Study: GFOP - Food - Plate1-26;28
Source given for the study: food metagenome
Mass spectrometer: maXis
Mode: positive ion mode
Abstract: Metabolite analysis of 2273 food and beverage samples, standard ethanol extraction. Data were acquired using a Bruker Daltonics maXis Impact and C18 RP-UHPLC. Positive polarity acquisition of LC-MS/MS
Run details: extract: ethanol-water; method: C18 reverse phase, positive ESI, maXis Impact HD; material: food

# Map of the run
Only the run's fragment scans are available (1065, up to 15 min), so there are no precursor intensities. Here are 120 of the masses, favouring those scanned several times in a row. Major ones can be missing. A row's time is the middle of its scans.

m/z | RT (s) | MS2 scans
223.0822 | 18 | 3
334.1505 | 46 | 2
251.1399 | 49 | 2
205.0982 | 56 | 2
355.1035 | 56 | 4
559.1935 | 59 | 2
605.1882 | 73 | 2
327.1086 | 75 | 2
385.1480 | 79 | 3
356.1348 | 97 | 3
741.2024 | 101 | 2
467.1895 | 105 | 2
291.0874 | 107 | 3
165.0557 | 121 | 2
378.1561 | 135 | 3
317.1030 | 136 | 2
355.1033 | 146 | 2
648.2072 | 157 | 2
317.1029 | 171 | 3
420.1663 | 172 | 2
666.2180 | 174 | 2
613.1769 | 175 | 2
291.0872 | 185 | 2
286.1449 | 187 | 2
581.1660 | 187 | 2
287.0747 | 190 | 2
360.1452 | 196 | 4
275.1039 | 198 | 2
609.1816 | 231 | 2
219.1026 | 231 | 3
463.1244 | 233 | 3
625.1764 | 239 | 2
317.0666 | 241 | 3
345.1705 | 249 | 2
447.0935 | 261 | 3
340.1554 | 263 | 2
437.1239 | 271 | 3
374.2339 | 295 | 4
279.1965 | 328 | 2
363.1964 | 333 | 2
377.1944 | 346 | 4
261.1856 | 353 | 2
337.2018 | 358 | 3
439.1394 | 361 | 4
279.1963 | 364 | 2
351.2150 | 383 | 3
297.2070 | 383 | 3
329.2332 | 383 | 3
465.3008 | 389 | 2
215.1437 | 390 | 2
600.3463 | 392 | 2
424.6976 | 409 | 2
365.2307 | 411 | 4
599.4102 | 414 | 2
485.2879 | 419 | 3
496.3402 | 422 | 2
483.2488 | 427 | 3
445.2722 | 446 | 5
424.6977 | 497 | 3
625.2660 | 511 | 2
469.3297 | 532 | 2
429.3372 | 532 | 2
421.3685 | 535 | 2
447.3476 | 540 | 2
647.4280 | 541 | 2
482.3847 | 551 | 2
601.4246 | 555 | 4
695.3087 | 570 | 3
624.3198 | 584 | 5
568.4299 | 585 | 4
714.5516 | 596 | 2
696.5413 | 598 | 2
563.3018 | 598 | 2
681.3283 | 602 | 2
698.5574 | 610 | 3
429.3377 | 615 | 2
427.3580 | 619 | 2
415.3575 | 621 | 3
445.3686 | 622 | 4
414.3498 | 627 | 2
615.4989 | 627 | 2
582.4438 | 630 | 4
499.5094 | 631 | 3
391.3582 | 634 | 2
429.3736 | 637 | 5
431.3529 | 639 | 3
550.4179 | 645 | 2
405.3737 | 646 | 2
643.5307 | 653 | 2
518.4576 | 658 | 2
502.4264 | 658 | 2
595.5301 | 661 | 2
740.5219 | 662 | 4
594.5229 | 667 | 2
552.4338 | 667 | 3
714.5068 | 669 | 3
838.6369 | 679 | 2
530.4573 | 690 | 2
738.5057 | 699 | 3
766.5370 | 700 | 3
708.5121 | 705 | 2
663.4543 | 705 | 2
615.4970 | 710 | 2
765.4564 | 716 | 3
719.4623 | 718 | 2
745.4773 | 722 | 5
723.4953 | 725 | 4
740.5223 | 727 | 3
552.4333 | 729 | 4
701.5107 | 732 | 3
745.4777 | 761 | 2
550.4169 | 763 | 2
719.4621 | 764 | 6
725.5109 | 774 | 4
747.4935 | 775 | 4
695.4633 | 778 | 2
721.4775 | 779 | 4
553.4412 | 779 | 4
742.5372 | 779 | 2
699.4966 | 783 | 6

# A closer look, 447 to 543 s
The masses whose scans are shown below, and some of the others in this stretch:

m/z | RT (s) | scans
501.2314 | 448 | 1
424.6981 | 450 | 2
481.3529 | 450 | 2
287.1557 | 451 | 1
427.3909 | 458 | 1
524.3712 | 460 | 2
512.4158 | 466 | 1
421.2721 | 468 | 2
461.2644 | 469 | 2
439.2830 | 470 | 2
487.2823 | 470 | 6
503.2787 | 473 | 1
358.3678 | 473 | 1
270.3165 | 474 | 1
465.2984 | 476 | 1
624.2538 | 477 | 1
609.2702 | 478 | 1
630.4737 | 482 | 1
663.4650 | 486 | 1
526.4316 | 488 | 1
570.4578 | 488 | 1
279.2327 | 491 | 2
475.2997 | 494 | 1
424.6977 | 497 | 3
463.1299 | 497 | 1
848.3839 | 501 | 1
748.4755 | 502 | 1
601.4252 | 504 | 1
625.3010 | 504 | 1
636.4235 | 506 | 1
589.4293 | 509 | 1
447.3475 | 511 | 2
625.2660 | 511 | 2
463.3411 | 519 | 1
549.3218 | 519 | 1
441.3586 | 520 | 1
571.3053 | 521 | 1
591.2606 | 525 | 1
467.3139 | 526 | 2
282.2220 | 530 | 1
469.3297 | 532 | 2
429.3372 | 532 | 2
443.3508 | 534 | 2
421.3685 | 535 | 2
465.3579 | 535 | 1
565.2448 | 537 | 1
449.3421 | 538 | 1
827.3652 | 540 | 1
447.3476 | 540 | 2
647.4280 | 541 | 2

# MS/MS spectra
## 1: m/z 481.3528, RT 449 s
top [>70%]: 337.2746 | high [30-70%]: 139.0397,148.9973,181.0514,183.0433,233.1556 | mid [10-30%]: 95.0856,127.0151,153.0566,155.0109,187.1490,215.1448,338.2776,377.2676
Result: Small ions: 95.0856 C7H11+.

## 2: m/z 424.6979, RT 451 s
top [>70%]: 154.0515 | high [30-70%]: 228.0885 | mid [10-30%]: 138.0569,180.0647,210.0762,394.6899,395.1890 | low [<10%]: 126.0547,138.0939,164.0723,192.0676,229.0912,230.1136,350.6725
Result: Losses from the precursor: CH2O to 394.6899. Small ions: 154.0515 C7H8NO3+.

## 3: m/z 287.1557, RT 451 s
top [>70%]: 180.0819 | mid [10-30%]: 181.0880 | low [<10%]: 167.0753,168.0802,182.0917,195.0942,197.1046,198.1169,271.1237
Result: Ion C20H19N2+, likely [M+H]+ of C20H18N2; structure open. Estimated probability 0.71.
Annotated peaks: 180.0819 C13H10N+ (C7H9N lost)

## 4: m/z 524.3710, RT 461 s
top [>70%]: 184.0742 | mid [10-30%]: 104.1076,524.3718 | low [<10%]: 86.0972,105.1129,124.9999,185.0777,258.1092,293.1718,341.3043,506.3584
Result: lysophosphatidylcholine; LPC 18:0; C26H54NO7P; [M+H]+. Branching and the place of the chain on the backbone are not determined.
Annotated peaks: 104.1076 C5H14NO+ | 124.9999 C2H6O4P+ | 184.0742 C5H15NO4P+ | 524.3718 precursor

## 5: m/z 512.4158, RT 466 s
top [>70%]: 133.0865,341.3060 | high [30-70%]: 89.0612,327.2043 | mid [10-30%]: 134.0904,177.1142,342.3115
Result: Ion C26H58NO8+, likely [M+NH4]+ of C26H54O8; structure open. A better scan would help confirm this. Estimated probability 0.88.
Candidates for C26H54O8 [M+NH4]+, with the chance of each: Dodecylheptaglycol, CCCCCCCCCCCCOCCOCCOCCOCCOCCOCCOCCO 29% | CCCCCCCCCCC(C)OCCOCCOCCOCCOCCOCCOCCO (in silico) 5% | not listed 66%
Annotated peaks: 89.0612 C4H9O2+ | 133.0865 C6H13O3+ | 177.1142 C8H17O4+ | 327.2043 C14H31O8+ (C12H27N lost)

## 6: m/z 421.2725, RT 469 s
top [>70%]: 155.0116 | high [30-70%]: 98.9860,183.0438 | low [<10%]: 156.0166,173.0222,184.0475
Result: Ion formula C21H42O6P+; adduct and structure open. Another ion of the same compound would help confirm this. Estimated probability 0.96.
Annotated peaks: 155.0116 C3H8O5P+ | 183.0438 C5H12O5P+

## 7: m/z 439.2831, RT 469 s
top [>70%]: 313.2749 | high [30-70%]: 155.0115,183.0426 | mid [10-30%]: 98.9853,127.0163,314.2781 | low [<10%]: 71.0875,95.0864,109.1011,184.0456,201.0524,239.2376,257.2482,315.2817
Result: Tentatively CCCCCCCCCCCCCCCC(=O)OCC(O)COP(=O)(O)OCC or a related isomer (C21H43O7P, [M+H]+). Estimated probability 0.69.
Annotated peaks: 98.9853 H4O4P+ | 127.0163 C2H8O4P+ | 155.0115 C3H8O5P+ | 183.0426 C5H12O5P+ | 313.2749 C19H37O3+ (C2H7O4P lost)

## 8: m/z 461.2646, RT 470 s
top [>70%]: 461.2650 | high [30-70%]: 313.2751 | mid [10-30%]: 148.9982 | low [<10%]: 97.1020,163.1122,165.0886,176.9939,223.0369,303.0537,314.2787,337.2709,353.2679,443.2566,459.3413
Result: Elutes with scan 7, and the two masses fit one molecule, C21H43O7P, as [M+H]+ there and [M+Na]+ here. Tentatively CCCCCCCCCCCCCCCC(=O)OCC(O)COP(=O)(O)OCC or a related isomer (C21H43O7P, [M+Na]+). Estimated probability 0.66.
Annotated peaks: 97.1020 C7H13+ | 148.9982 C2H7NaO4P+ | 163.1122 C11H15O+ | 176.9939 C3H7NaO5P+ | 313.2751 C19H37O3+ (C2H6NaO4P lost) | 353.2679 C19H38NaO4+ (C2H5O3P lost) | 443.2566 C21H41NaO6P+ (H2O lost) | 461.2650 precursor

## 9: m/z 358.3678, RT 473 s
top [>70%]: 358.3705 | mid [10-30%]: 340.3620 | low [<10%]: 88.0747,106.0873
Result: Ion formula C22H48NO2+; adduct and structure open. A better scan would help confirm this.

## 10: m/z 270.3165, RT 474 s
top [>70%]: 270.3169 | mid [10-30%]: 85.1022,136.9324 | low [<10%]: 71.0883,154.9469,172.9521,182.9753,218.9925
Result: Ion formula C18H40N+; adduct and structure open.

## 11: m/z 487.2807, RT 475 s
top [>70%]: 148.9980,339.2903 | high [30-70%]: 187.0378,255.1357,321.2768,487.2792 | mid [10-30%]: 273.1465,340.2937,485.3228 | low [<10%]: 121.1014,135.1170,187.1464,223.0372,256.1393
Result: Best ion formula, uncertain: C30H40NaO4+. A better scan would help confirm this. Much of the strong signal is not assigned to this ion.

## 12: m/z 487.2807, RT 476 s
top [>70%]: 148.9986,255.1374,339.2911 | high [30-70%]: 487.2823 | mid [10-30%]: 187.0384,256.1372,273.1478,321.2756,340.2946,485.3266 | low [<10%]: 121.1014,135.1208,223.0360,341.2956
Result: Ion formula C23H45NaO7P+; adduct and structure open. Estimated probability 0.96.
Annotated peaks: 121.1014 C9H13+ | 148.9986 C2H7NaO4P+ | 223.0360 C5H13NaO6P+ | 273.1478 C10H26O6P+ | 339.2911 C21H39O3+ (C2H6NaO4P lost) | 487.2823 precursor

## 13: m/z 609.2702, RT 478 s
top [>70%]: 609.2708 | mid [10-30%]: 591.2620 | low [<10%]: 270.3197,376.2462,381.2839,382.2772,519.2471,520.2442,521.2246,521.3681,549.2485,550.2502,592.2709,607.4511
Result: Losses from the precursor: H2O to 591.2620, C2H4O2 to 549.2485.

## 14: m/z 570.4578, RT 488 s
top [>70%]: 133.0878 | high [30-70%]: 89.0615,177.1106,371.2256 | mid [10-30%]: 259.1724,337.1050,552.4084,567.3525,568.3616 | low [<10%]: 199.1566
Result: Best ion formula, uncertain: C29H64NO9+. A better scan would help confirm this.

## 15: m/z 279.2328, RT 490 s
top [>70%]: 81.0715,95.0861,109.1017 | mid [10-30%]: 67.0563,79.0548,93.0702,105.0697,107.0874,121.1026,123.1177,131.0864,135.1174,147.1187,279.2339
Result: Best ion formula, uncertain: C18H31O2+. This spectrum alone may not be enough to confirm it. Estimated probability 0.68.
Annotated peaks: 79.0548 C6H7+ | 93.0702 C7H9+ (C11H22O2 lost) | 95.0861 C7H11+ (C11H20O2 lost) | 105.0697 C8H9+ (C10H22O2 lost) | 109.1017 C8H13+ (C10H18O2 lost) | 121.1026 C9H13+ (C9H18O2 lost) | 123.1177 C9H15+ (C9H16O2 lost) | 131.0864 C10H11+ | 135.1174 C10H15+ (C8H16O2 lost) | 147.1187 C11H15+ (C7H16O2 lost) | 279.2339 precursor

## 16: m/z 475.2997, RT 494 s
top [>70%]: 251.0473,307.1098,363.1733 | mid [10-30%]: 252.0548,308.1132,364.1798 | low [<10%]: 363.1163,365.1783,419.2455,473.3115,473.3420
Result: Ion C28H44O4P+, likely [M+H]+ of C28H43O4P; structure open. Estimated probability 0.89.
Annotated peaks: 251.0473 C12H12O4P+ | 307.1098 C16H20O4P+ (C12H24 lost) | 363.1733 C20H28O4P+ (C8H16 lost)

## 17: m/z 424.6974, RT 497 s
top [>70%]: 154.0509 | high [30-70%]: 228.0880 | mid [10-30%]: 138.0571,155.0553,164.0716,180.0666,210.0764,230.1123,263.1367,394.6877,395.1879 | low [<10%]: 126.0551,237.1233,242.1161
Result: Losses from the precursor: CH2O to 394.6877. Small ions: 154.0509 C7H8NO3+.

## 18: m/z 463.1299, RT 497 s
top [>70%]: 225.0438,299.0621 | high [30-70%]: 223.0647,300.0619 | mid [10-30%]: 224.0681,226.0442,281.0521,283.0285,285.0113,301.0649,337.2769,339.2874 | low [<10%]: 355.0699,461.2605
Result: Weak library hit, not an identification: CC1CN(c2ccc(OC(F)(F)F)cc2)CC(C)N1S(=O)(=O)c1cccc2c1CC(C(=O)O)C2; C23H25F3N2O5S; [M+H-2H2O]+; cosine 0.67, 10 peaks.

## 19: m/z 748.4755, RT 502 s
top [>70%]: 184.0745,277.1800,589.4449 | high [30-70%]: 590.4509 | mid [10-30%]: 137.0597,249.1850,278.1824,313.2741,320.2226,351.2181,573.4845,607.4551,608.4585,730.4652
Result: Best ion formula, uncertain: C38H71NO11P+.

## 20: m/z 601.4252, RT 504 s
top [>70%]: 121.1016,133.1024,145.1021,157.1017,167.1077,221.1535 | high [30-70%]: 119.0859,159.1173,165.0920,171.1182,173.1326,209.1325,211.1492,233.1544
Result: Ion formula C40H57O4+; adduct and structure open. Estimated probability 1.00. Class: Prenol lipids.
Annotated peaks: 119.0859 C9H11+ | 121.1016 C9H13+ | 133.1024 C10H13+ | 145.1021 C11H13+ | 157.1017 C12H13+ | 159.1173 C12H15+ | 165.0920 C10H13O2+ | 167.1077 C10H15O2+ | 171.1182 C13H15+ | 211.1492 C16H19+ | 233.1544 C15H21O2+

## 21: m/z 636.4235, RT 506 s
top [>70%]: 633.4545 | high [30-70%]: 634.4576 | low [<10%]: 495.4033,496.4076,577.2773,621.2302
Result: Best ion formula, uncertain: C32H63NO9P+. A better scan would help confirm this. Much of the strong signal is not assigned to this ion.

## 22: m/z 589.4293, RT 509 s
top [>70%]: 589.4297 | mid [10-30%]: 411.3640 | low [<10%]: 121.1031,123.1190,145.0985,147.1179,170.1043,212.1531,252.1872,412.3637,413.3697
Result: Tentatively CCCCCCCCCCCCCCOCCOCCOCCOCCOCCOCCOCCOCCO or a related isomer (C30H62O9, [M+Na]+). Another ion of the same compound would help confirm this. Estimated probability 0.50.

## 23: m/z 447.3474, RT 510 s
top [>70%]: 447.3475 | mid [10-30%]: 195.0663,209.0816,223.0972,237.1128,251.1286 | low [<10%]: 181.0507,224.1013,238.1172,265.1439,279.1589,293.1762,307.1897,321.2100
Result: Ranked ion formulas (unconfirmed): C28H47O4+ 0.76. If right, neutral C28H46O4, [M+H]+. If C28H47O4+: fragment formulas: 293.1762 C17H25O4+, 265.1439 C15H21O4+, 251.1286 C14H19O4+, 237.1128 C13H17O4+, 223.0972 C12H15O4+, 209.0816 C11H13O4+, 195.0663 C10H11O4+, 181.0507 C9H9O4+.

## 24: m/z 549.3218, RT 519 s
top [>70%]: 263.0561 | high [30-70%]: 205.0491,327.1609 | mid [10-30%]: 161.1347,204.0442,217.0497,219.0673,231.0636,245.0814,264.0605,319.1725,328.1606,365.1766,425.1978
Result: No confident match or formula.

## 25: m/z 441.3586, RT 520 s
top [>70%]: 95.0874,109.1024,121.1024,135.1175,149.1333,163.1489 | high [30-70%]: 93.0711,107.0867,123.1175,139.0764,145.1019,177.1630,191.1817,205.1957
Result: Best ion formula, uncertain: C26H49O5+. Estimated probability 0.52.
Annotated peaks: 93.0711 C7H9+ | 107.0867 C8H11+ | 109.1024 C8H13+ | 121.1024 C9H13+ | 123.1175 C9H15+ | 135.1175 C10H15+ | 139.0764 C8H11O2+ | 145.1019 C11H13+ | 149.1333 C11H17+ | 163.1489 C12H19+ | 205.1957 C15H25+

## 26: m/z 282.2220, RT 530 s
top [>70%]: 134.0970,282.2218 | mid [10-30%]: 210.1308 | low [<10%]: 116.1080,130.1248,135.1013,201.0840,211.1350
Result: Ranked ion formulas (unconfirmed): C20H28N+ 0.44. Small ions: 134.0970 C9H12N+.

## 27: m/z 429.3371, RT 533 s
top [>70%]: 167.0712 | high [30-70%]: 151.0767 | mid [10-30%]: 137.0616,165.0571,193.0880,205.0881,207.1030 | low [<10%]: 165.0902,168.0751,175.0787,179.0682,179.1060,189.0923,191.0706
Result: Best ion formula, uncertain: C28H45O3+. Estimated probability 0.89.
Annotated peaks: 151.0767 C9H11O2+ | 167.0712 C9H11O3+ | 189.0923 C12H13O2+ | 191.0706 C11H11O3+ | 193.0880 C11H13O3+ | 205.0881 C12H13O3+ | 207.1030 C12H15O3+

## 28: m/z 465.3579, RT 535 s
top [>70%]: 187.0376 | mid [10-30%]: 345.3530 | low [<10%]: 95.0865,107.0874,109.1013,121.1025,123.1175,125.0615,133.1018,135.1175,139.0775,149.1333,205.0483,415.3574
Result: Best ion formula, uncertain: C28H49O5+.

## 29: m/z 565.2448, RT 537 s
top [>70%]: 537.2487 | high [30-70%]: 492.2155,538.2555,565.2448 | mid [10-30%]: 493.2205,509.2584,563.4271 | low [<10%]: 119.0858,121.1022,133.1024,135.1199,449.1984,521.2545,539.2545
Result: Small ions: 133.1024 C10H13+, 121.1022 C9H13+, 119.0858 C9H11+.

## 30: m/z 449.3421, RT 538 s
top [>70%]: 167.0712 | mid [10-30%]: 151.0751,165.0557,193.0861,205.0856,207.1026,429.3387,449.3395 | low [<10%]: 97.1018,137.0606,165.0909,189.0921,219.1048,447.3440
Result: Losses from the precursor: HF to 429.3387. Small ions: 97.1018 C7H13+.

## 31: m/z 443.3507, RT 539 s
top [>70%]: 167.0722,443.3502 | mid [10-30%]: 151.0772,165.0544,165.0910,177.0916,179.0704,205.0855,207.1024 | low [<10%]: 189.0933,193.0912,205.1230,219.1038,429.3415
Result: Best ion formula, uncertain: C27H48NaO3+. Another ion of the same compound would help confirm this. Estimated probability 0.84.
Annotated peaks: 151.0772 C9H11O2+ | 167.0722 C9H11O3+ | 177.0916 C11H13O2+ | 205.0855 C10H14NaO3+ | 205.1230 C13H17O2+

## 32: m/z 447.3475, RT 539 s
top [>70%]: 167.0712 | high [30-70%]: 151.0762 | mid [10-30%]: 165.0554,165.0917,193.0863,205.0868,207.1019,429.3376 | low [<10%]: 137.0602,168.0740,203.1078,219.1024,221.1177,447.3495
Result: Ion formula C28H47O4+; adduct and structure open. Estimated probability 0.91.
Annotated peaks: 137.0602 C8H9O2+ | 151.0762 C9H11O2+ | 165.0554 C9H9O3+ | 165.0917 C10H13O2+ | 167.0712 C9H11O3+ | 193.0863 C11H13O3+ | 203.1078 C13H15O2+ | 205.0868 C12H13O3+ | 207.1019 C12H15O3+ | 219.1024 C13H15O3+ | 221.1177 C13H17O3+ | 429.3376 C28H45O3+ (H2O lost) | 447.3495 precursor

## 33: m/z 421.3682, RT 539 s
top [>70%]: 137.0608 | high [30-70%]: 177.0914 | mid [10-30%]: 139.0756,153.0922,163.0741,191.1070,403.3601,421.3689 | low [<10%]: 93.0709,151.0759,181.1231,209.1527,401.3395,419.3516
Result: Best ion formula, uncertain: C27H49O3+. Estimated probability 0.86.
Annotated peaks: 93.0709 C7H9+ | 137.0608 C8H9O2+ | 139.0756 C8H11O2+ | 151.0759 C9H11O2+ | 153.0922 C9H13O2+ | 177.0914 C11H13O2+ | 181.1231 C11H17O2+ | 191.1070 C12H15O2+ | 403.3601 C27H47O2+ (H2O lost) | 421.3689 precursor

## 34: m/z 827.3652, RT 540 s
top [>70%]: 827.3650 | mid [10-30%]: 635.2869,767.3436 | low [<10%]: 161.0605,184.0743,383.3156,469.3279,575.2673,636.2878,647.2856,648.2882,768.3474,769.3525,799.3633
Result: Best ion formula, uncertain: C46H52N4NaO9+. Estimated probability 0.54.
Annotated peaks: 161.0605 C10H9O2+ | 635.2869 C35H40N4NaO6+ (C11H12O3 lost) | 767.3436 C44H48N4NaO7+ (C2H4O2 lost) | 827.3650 precursor

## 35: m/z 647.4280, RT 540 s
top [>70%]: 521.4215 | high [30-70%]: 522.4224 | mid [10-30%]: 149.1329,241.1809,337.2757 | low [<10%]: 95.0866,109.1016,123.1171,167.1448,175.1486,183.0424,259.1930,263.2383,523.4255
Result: Ion C34H64O9P+, likely [M+H]+ of C34H63O9P; structure open. Estimated probability 0.74.
Candidates for C34H63O9P [M+H]+, with the chance of each: CCCCCC=CCC=CCCCCCCCC(=O)OC(COC(=O)CCCCCCCCCCO)COP(=O)(O)OCC (in silico) 11% | CCCCCC=CCC=CCCCCCCCC(=O)OCC(COP(=O)(O)OCC)OC(=O)CCCCCCCCCCO (in silico) 5% | not listed 84%
Annotated peaks: 95.0866 C7H11+ | 149.1329 C11H17+ | 167.1448 C11H19O+ | 183.0424 C5H12O5P+ | 241.1809 C14H25O3+ | 259.1930 C14H27O4+ | 263.2383 C18H31O+ | 337.2757 C21H37O3+ | 521.4215 C32H57O5+ (C2H7O4P lost)

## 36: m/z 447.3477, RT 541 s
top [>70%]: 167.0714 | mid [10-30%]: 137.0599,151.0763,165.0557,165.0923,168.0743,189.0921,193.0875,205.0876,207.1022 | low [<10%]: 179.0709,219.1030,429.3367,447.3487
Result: Ion formula C28H47O4+; adduct and structure open. Estimated probability 0.91.
Annotated peaks: 137.0599 C8H9O2+ | 151.0763 C9H11O2+ | 165.0557 C9H9O3+ | 165.0923 C10H13O2+ | 167.0714 C9H11O3+ | 179.0709 C10H11O3+ | 189.0921 C12H13O2+ | 193.0875 C11H13O3+ | 205.0876 C12H13O3+ | 207.1022 C12H15O3+ | 219.1030 C13H15O3+ | 447.3487 precursor

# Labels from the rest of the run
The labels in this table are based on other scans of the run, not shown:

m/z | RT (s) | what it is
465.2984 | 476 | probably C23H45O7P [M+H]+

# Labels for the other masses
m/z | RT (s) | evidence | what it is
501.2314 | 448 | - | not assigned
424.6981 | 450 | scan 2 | not assigned
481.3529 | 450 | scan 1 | not assigned
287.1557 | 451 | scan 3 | probably C20H18N2 [M+H]+
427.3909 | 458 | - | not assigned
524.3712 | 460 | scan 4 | LPC 18:0, C26H54NO7P [M+H]+
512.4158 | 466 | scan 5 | probably C26H54O8 [M+NH4]+
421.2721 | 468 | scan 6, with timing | probably [M+H-H2O]+ of the molecule that gives 439.2830 (tentatively CCCCCCCCCCCCCCCC(=O)OCC(O)COP(=O)(O)OCC or an isomer)
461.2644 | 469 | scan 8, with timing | probably [M+Na]+ of the molecule that gives 439.2830 (tentatively CCCCCCCCCCCCCCCC(=O)OCC(O)COP(=O)(O)OCC or an isomer)
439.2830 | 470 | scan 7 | tentatively CCCCCCCCCCCCCCCC(=O)OCC(O)COP(=O)(O)OCC or an isomer, C21H43O7P [M+H]+
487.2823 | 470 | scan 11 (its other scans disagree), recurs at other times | tentatively C30H40NaO4+ (the spectrum may be mixed) (perhaps background, or a peak's tail)
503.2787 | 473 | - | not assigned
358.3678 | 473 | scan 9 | probably C22H48NO2+
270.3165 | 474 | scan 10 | probably C18H40N+
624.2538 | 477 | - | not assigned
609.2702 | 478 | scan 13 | not assigned
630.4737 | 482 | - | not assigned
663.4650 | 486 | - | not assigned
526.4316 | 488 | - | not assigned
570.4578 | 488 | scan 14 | tentatively C29H64NO9+
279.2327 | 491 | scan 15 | tentatively C18H31O2+
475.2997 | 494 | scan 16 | probably C28H43O4P [M+H]+
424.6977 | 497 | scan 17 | not assigned
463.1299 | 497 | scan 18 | not assigned
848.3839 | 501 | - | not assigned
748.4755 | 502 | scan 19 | tentatively C38H71NO11P+
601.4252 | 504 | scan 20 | C40H57O4+
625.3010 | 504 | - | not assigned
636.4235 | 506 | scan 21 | tentatively C32H63NO9P+ (the spectrum may be mixed)
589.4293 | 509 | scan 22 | tentatively CCCCCCCCCCCCCCOCCOCCOCCOCCOCCOCCOCCOCCO or an isomer, C30H62O9 [M+Na]+, usually a lab contaminant
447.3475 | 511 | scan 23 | not assigned
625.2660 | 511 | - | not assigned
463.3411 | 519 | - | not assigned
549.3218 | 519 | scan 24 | not assigned
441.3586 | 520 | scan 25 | tentatively C26H49O5+
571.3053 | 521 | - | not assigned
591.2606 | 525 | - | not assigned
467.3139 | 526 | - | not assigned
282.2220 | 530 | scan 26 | not assigned
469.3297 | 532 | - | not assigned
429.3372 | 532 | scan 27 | tentatively C28H45O3+
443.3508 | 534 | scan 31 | tentatively C27H48NaO3+
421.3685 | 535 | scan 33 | tentatively C27H49O3+
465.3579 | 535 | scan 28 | tentatively C28H49O5+
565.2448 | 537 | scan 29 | not assigned
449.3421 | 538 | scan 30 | not assigned
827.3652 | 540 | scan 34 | tentatively C46H52N4NaO9+
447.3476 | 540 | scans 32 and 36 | C28H47O4+
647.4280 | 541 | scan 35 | probably C34H63O9P [M+H]+

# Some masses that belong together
- At 470 s, 3 masses probably come from one molecule, tentatively CCCCCCCCCCCCCCCC(=O)OCC(O)COP(=O)(O)OCC or an isomer (C21H43O7P): 439.2830 [M+H]+, 461.2644 [M+Na]+ and 421.2721 [M+H-H2O]+.